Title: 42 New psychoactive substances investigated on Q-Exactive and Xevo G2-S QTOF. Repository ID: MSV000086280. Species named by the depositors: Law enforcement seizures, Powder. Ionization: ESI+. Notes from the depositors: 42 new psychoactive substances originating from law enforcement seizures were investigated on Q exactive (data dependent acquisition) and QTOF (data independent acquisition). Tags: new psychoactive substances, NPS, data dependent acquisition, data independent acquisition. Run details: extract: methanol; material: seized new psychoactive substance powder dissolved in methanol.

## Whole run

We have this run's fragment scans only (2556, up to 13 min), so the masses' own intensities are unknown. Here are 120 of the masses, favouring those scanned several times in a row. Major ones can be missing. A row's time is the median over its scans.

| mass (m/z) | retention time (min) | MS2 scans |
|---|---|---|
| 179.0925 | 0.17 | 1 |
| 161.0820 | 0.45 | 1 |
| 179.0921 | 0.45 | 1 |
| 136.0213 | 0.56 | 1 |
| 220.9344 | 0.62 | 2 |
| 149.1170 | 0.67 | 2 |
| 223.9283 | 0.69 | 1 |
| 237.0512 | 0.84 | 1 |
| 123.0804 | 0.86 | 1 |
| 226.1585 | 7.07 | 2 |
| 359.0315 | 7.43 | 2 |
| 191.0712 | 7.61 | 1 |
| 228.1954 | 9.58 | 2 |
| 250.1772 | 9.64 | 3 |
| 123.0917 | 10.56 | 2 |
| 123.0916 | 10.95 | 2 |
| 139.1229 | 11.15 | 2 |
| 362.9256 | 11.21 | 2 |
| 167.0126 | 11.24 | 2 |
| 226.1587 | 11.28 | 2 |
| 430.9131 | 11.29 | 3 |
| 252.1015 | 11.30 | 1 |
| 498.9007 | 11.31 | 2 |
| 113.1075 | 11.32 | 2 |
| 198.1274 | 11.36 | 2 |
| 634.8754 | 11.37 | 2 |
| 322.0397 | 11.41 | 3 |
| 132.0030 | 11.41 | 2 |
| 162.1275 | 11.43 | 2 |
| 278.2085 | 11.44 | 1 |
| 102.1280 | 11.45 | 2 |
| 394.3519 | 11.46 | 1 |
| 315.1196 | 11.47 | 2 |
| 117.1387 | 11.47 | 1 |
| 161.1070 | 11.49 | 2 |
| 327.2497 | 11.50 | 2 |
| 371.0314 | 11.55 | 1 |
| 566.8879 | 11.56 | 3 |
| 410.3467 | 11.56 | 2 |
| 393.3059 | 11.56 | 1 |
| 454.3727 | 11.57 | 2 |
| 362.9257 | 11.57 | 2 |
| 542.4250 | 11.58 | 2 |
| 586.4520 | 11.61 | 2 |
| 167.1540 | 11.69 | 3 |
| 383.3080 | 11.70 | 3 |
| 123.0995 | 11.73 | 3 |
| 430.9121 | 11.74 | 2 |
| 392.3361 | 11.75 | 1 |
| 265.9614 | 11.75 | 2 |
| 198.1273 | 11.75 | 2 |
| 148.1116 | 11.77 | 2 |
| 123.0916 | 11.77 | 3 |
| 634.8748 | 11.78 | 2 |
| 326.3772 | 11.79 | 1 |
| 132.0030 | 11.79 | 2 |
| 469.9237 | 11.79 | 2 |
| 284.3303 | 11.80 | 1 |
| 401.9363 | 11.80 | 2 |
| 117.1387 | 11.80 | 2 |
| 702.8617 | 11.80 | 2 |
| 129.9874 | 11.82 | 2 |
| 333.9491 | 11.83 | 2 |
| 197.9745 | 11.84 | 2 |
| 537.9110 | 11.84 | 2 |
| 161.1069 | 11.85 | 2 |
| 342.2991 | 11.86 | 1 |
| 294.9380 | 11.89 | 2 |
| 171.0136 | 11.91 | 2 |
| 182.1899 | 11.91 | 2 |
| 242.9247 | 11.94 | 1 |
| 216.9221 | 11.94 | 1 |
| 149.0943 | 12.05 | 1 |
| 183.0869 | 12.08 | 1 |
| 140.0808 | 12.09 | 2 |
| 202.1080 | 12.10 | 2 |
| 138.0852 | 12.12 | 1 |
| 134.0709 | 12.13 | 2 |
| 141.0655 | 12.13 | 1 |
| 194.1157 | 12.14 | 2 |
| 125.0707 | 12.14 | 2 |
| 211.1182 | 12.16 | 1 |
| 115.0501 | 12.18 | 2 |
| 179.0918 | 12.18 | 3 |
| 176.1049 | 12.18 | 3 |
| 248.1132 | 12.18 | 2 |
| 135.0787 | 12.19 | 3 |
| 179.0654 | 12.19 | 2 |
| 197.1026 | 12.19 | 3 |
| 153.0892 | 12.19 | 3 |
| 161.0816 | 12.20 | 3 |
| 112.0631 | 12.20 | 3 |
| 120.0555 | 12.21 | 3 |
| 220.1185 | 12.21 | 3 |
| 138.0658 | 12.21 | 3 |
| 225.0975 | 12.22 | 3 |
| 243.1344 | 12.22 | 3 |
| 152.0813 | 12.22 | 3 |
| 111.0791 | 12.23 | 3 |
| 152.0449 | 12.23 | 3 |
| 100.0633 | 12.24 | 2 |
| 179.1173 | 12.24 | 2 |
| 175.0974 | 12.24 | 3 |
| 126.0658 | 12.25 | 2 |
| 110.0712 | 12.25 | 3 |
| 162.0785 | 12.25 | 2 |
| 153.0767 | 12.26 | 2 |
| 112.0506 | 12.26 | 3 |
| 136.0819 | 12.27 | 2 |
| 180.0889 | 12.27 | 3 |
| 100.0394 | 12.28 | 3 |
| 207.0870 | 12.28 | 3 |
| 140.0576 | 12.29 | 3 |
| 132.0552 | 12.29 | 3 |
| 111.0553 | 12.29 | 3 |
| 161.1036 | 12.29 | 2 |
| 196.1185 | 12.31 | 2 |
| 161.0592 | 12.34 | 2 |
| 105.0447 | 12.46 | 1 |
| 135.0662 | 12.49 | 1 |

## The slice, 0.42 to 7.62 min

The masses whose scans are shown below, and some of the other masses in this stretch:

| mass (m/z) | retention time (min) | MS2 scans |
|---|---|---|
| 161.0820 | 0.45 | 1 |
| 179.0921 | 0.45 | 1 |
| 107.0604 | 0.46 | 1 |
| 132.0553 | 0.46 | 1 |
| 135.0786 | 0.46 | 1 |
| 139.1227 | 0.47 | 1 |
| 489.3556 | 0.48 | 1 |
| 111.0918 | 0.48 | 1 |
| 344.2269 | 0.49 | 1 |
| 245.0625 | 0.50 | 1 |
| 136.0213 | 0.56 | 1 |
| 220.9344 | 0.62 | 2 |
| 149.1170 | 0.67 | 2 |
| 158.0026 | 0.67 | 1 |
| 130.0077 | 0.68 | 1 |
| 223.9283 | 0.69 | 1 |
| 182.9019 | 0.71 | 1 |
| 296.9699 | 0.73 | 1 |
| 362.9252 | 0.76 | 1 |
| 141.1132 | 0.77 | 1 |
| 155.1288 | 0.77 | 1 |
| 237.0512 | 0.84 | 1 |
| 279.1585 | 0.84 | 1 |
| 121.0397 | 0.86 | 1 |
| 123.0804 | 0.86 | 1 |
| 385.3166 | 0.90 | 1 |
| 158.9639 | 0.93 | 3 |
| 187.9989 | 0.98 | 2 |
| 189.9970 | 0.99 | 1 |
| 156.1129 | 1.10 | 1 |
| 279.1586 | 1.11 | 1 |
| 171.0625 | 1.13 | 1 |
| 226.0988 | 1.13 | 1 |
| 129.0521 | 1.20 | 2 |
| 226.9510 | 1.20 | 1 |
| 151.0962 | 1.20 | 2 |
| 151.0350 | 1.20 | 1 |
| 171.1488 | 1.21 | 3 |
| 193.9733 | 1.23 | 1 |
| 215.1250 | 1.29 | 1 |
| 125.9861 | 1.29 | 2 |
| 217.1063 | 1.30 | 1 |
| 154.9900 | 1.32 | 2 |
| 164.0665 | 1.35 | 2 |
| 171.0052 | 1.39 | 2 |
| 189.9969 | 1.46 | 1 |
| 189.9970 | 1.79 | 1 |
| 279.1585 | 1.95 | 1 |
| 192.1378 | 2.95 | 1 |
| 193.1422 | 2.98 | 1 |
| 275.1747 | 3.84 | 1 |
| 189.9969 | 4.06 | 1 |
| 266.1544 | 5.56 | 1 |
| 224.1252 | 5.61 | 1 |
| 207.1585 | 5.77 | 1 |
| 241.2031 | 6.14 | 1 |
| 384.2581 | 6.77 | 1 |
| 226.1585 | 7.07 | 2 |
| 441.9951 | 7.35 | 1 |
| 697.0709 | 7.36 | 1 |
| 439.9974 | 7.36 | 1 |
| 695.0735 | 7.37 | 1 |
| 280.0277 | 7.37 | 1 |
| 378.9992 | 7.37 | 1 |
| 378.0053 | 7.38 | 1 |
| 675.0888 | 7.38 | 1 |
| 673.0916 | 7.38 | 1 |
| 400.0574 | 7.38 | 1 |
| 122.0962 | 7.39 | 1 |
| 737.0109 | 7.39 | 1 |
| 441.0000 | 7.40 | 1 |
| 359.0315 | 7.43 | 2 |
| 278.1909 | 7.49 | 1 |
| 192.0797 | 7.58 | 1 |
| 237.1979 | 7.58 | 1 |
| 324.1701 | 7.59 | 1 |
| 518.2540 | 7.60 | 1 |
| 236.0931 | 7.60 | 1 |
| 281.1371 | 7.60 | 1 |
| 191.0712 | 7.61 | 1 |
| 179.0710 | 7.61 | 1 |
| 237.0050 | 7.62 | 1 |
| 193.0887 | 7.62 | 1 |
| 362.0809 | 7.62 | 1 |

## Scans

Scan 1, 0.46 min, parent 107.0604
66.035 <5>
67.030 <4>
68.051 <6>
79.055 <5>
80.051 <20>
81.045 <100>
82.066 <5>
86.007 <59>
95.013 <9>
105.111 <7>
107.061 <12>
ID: Ion C6H7N2+, likely [M+H]+ of C6H6N2; structure open.
Peak formulas, by exact mass: 66.035 = C4H4N+ (loss of C2H3N); 67.030 = C3H3N2+ (loss of C3H4); 68.051 = C4H6N+ (loss of C2HN); 80.051 = C5H6N+ (loss of HCN); 81.045 = C4H5N2+ (loss of C2H2); 107.061 = precursor
Chance of each structure for C6H6N2 [M+H]+: 7H-pyrrolo[1,2-c]imidazole, C1=Cn2cncc2C1 (0.08); 2-prop-1-ynyl-1H-imidazole, CC#Cc1ncc[nH]1 (0.06); 4-ethynyl-1H-pyrazine, C#CN1C=CNC=C1 (0.03); none of these (0.83)

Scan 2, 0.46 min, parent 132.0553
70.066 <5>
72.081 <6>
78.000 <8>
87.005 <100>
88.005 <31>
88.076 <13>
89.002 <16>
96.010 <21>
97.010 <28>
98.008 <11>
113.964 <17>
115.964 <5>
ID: Composition C7H6N3+; not identified further. A better scan would help confirm this. Some main peaks are unassigned, so the spectrum may be mixed.

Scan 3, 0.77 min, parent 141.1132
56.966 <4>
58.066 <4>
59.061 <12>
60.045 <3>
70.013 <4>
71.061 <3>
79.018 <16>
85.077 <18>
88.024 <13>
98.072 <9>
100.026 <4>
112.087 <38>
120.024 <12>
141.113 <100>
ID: Ion C6H13N4+, likely [M+H]+ of C6H12N4; structure open.
Peak formulas, by exact mass: 58.066 = C3H8N+ (loss of C3H5N3); 59.061 = C2H7N2+ (loss of C4H6N2); 71.061 = C3H7N2+ (loss of C3H6N2); 85.077 = C4H9N2+ (loss of C2H4N2); 98.072 = C4H8N3+ (loss of C2H5N); 112.087 = C5H10N3+ (loss of CH3N); 141.113 = precursor

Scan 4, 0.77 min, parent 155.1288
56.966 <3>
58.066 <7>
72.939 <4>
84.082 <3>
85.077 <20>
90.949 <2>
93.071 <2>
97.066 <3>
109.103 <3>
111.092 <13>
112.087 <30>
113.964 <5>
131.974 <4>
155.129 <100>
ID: Tentative composition C7H15N4+. The call may need more than this one scan.
Peak formulas, by exact mass: 58.066 = C3H8N+ (loss of C4H7N3); 84.082 = C5H10N+ (loss of C2H5N3); 85.077 = C4H9N2+ (loss of C3H6N2); 111.092 = C6H11N2+ (loss of CH4N2); 112.087 = C5H10N3+ (loss of C2H5N); 155.129 = precursor
Chance of each structure: 1,3,6,8-tetrazatricyclo[4.3.1.13,8]undecane, C1CN2CN3CN1CN(C2)C3 as [M+H]+ (0.28); 2-methyl-1,3,5,7-tetrazatricyclo[3.3.1.13,7]decane, CC1N2CN3CN(C2)CN1C3 as [M+H]+ (0.06); 1-methyl-3,5,7-triaza-1-azoniatricyclo[3.3.1.13,7]decane, C[N+]12CN3CN(CN(C3)C1)C2 as [M]+ (0.04); none of these (0.62)

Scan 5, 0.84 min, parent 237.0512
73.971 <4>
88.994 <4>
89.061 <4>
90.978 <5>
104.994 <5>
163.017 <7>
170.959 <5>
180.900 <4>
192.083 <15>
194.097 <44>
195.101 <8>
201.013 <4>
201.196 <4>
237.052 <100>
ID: Low-mass fragments fit 89.061 C4H9O2+. No confident formula. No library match.

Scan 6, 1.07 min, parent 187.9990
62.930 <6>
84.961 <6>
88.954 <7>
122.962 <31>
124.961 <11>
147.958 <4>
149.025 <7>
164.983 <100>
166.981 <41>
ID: Likely inorganic or metal-containing ion.

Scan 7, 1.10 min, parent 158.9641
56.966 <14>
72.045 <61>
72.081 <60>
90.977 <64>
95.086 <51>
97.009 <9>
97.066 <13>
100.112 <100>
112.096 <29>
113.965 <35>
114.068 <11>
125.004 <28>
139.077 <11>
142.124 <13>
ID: No confident formula. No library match.

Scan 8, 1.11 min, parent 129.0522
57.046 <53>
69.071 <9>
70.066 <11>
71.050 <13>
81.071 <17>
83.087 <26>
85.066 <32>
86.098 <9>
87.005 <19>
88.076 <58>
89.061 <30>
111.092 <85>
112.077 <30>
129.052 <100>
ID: Precursor loses C3H6 to 87.005. Low-mass fragments fit 89.061 C4H9O2+, 57.046 C2H5N2+. No confident formula. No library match.

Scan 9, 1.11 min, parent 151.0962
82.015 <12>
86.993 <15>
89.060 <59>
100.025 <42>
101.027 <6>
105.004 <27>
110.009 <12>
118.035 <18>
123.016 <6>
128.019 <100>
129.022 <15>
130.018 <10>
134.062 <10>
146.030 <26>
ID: Composition C6H15O4+; not identified further. Some main peaks are unassigned, so the spectrum may be mixed.

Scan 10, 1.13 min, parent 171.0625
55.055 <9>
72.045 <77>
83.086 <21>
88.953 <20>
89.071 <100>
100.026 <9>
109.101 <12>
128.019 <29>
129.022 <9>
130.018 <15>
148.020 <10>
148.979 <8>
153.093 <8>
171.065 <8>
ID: Tentative composition C6H12NaO4+. The call may need more than this one scan. Some main peaks are unassigned, so the spectrum may be mixed.

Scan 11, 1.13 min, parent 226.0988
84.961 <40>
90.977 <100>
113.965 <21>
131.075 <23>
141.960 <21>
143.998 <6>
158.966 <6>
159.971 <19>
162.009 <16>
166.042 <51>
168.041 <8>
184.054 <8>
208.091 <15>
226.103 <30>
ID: Ion C12H17ClNO+, likely [M+H]+ of C12H16ClNO; structure open. Some main peaks are unassigned, so the spectrum may be mixed.

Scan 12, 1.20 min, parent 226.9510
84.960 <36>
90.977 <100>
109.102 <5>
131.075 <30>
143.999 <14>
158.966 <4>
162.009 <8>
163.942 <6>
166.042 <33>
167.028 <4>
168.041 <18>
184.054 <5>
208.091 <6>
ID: Likely salt cluster ion.

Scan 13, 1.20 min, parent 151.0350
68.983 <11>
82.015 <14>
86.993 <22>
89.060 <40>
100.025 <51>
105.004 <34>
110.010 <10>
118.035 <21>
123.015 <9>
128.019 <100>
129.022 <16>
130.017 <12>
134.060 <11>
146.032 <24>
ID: Likely magnesium adduct ion: MgC5H7N2O2+.

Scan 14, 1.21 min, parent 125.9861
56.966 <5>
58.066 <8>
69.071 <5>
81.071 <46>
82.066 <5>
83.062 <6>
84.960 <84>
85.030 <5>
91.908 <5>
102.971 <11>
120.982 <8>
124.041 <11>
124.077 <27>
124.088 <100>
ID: No confident formula. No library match.

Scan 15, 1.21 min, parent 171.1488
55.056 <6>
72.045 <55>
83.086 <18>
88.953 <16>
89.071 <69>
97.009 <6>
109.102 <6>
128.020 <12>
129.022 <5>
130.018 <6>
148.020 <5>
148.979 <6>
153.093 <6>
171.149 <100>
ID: Ion C9H19N2O+, likely [M+H]+ of C9H18N2O; structure open.
Peak formulas, by exact mass: 55.056 = C4H7+ (loss of C5H12N2O); 72.045 = C3H6NO+ (loss of C6H13N); 83.086 = C6H11+ (loss of C3H8N2O); 89.071 = C3H9N2O+ (loss of C6H10); 109.102 = C8H13+ (loss of CH6N2O); 171.149 = precursor
Chance of each structure for C9H18N2O [M+H]+: 3-Cyclohexyl-1,1-dimethylurea, CN(C)C(=O)NC1CCCCC1 (0.48); none of these (0.52)

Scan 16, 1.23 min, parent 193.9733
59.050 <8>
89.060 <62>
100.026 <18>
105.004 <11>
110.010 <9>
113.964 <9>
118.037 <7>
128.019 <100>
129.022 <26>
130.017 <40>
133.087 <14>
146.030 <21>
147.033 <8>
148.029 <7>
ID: No confident formula. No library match.

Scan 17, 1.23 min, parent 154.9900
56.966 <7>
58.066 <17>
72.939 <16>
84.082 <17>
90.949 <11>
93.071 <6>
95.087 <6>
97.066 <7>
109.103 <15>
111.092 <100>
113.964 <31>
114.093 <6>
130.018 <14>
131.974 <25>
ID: No confident formula. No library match.

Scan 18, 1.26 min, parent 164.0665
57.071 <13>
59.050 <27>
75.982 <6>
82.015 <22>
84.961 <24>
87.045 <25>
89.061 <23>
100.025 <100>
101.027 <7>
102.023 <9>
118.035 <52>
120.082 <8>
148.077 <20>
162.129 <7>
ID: No confident formula. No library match.

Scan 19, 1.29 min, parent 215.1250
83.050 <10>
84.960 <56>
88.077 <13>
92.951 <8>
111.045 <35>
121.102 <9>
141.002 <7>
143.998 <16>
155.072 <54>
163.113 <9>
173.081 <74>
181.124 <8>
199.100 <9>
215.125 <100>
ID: No confident formula. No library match.

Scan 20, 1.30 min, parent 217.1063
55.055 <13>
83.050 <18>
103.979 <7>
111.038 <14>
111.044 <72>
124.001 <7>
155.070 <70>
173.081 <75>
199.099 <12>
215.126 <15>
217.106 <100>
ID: [M+H]+ of C10H16O5; a weak lead is Lactone G (AA-DEG), O=C1CCCCC(=O)OCCOCCO1 or something close to it. A better scan would help confirm this.
Peak formulas, by exact mass: 55.055 = C4H7+ (loss of C6H10O5); 83.050 = C5H7O+ (loss of C5H10O4); 111.044 = C6H7O2+ (loss of C4H10O3); 155.070 = C8H11O3+ (loss of C2H6O2); 173.081 = C8H13O4+ (loss of C2H4O); 199.099 = C10H15O4+ (loss of H2O); 217.106 = precursor
Chance of each structure: Lactone G (AA-DEG), O=C1CCCCC(=O)OCCOCCO1 as [M+H]+ (0.35); bis(2-hydroxyethyl) hexanedioate, O=C(CCCCC(=O)OCCO)OCCO as [M+H-H2O]+ (0.10); 6-[2-(2-hydroxyethoxy)ethoxy]-6-oxohexanoic acid, O=C(O)CCCCC(=O)OCCOCCO as [M+H-H2O]+ (0.03); none of these (0.52)

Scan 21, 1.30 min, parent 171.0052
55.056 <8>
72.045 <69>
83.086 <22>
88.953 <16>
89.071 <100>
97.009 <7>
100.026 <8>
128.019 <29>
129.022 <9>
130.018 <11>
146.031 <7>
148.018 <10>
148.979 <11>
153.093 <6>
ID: No confident formula. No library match.

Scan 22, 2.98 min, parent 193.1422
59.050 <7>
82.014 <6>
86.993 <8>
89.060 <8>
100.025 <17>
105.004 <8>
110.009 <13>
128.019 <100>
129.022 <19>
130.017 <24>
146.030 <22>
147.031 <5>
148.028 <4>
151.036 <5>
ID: Low-mass fragments fit 89.060 C4H9O2+. No confident formula. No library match.

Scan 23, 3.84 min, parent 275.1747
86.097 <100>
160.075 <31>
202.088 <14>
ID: Ion C16H23N2O2+, likely [M+H]+ of C16H22N2O2; structure open. Likely class: Indoles and derivatives.
Peak formulas, by exact mass: 86.097 = C5H12N+ (loss of C11H11NO2); 160.075 = C10H10NO+ (loss of C6H13NO); 202.088 = C12H12NO2+ (loss of C4H11N)

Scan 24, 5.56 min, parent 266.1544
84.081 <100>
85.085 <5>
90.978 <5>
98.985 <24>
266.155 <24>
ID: Low-mass fragments fit 84.081 C5H10N+. Formula candidates: C18H20NO+, score 0.86. Top candidate: [M+H]+ of C18H19NO. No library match.

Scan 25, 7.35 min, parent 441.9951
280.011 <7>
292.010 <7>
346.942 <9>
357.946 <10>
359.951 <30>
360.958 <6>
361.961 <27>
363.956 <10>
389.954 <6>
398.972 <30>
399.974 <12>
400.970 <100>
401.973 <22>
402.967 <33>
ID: Likely inorganic or metal-containing ion.

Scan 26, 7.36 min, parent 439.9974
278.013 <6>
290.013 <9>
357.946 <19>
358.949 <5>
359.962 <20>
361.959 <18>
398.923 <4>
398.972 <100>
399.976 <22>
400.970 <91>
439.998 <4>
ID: Likely inorganic or metal-containing ion.

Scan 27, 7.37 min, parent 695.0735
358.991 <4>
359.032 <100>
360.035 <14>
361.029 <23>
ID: Formula candidates: C28H23O21+, score 0.42. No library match.

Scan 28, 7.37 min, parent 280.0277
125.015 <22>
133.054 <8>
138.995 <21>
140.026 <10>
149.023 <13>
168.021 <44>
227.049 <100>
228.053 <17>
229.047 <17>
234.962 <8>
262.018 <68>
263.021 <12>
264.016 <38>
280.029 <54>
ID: Likely calcium adduct ion: CaC11H13N2O2Cl+.

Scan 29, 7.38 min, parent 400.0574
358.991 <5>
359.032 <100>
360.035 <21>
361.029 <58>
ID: Formula candidates: C12H18NO12S+, score 0.08. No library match.

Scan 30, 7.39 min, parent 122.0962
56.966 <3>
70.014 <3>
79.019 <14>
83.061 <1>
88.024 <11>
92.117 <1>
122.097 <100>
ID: Composition C8H12N+; not identified further. A better scan would help confirm this.

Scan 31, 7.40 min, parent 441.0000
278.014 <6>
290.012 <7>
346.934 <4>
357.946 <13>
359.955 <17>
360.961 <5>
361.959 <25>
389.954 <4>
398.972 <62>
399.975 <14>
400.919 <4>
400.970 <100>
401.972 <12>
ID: Likely inorganic or metal-containing ion.

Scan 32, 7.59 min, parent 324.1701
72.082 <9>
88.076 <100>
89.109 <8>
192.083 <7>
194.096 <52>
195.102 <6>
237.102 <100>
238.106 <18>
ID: Ion C19H22N3O2+, likely [M+H]+ of C19H21N3O2; structure open.
Peak formulas, by exact mass: 72.082 = C4H10N+; 88.076 = C4H10NO+; 89.109 = C4H13N2+; 192.083 = C14H10N+ (loss of C5H12N2O2); 194.096 = C14H12N+ (loss of C5H10N2O2); 237.102 = C15H13N2O+ (loss of C4H9NO)

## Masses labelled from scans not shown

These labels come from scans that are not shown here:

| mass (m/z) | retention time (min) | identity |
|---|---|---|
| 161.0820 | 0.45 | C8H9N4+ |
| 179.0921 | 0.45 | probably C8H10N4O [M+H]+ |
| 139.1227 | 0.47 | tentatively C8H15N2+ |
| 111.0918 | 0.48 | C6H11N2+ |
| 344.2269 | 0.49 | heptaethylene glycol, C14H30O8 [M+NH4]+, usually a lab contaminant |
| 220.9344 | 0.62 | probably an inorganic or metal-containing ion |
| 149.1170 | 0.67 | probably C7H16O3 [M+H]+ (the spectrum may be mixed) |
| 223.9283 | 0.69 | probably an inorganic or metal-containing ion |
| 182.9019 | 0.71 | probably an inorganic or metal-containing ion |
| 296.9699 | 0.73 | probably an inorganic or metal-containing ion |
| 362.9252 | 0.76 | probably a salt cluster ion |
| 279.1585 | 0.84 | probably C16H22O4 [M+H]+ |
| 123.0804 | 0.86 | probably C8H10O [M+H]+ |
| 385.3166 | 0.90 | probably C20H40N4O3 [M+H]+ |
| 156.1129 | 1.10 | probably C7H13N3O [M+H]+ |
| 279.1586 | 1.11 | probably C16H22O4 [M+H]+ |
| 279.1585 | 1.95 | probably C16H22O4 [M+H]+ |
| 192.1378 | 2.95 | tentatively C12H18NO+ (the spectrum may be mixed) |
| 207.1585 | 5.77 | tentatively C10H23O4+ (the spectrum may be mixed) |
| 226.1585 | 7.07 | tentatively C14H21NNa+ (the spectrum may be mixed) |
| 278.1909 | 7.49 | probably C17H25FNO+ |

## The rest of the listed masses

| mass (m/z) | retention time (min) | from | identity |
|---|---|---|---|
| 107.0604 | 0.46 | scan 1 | probably C6H6N2 [M+H]+ |
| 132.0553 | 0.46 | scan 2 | probably C7H6N3+ (the spectrum may be mixed) |
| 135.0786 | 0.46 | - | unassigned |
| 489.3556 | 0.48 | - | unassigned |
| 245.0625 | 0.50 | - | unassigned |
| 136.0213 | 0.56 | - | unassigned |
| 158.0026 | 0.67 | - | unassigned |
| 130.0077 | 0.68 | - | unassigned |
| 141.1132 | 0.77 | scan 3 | probably C6H12N4 [M+H]+ |
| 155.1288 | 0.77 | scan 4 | tentatively C7H15N4+ |
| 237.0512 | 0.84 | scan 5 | unassigned |
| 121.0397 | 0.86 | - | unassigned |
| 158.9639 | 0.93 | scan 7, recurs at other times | unassigned (perhaps background, or a peak's tail) |
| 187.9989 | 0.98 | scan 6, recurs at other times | probably an inorganic or metal-containing ion (perhaps background, or a peak's tail) |
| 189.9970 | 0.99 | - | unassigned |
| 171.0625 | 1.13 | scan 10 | tentatively C6H12NaO4+ (the spectrum may be mixed) |
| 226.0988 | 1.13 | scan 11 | probably C12H16ClNO [M+H]+ (the spectrum may be mixed) |
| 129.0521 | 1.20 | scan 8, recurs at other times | unassigned (perhaps background, or a peak's tail) |
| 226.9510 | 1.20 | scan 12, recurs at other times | probably a salt cluster ion (perhaps background, or a peak's tail) |
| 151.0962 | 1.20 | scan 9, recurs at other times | probably C6H15O4+ (the spectrum may be mixed) (perhaps background, or a peak's tail) |
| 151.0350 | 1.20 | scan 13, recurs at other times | probably a magnesium adduct ion (perhaps background, or a peak's tail) |
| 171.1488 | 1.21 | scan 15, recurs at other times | probably C9H18N2O [M+H]+ (perhaps background, or a peak's tail) |
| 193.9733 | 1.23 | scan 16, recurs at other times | unassigned (perhaps background, or a peak's tail) |
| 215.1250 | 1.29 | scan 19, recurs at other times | unassigned (perhaps background, or a peak's tail) |
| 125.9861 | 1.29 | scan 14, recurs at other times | unassigned (perhaps background, or a peak's tail) |
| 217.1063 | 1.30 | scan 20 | tentatively Lactone G (AA-DEG) or an isomer, C10H16O5 [M+H]+, usually a lab contaminant |
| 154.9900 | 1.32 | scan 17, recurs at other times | unassigned (perhaps background, or a peak's tail) |
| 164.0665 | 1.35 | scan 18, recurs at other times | unassigned (perhaps background, or a peak's tail) |
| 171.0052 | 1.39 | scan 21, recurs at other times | unassigned (perhaps background, or a peak's tail) |
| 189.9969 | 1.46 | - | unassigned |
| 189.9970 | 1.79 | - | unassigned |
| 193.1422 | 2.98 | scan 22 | unassigned |
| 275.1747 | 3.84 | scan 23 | probably C16H22N2O2 [M+H]+ |
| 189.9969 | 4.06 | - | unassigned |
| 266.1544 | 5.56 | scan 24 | unassigned |
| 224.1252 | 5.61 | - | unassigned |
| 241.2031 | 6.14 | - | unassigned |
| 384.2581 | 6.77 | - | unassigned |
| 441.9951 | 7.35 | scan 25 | probably an inorganic or metal-containing ion |
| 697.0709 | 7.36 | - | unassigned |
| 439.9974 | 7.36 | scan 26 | probably an inorganic or metal-containing ion |
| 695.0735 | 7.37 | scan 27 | unassigned |
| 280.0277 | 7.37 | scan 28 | probably a calcium adduct ion |
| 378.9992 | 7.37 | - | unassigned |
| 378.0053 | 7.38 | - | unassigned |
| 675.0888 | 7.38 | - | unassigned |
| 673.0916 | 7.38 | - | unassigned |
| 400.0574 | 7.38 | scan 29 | unassigned |
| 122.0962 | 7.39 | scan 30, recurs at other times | probably C8H12N+ (perhaps background, or a peak's tail) |
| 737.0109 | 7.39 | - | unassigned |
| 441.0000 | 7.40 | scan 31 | probably an inorganic or metal-containing ion |
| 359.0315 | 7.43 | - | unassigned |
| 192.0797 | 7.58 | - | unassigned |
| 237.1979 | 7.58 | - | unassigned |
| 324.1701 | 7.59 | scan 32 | probably C19H21N3O2 [M+H]+ |
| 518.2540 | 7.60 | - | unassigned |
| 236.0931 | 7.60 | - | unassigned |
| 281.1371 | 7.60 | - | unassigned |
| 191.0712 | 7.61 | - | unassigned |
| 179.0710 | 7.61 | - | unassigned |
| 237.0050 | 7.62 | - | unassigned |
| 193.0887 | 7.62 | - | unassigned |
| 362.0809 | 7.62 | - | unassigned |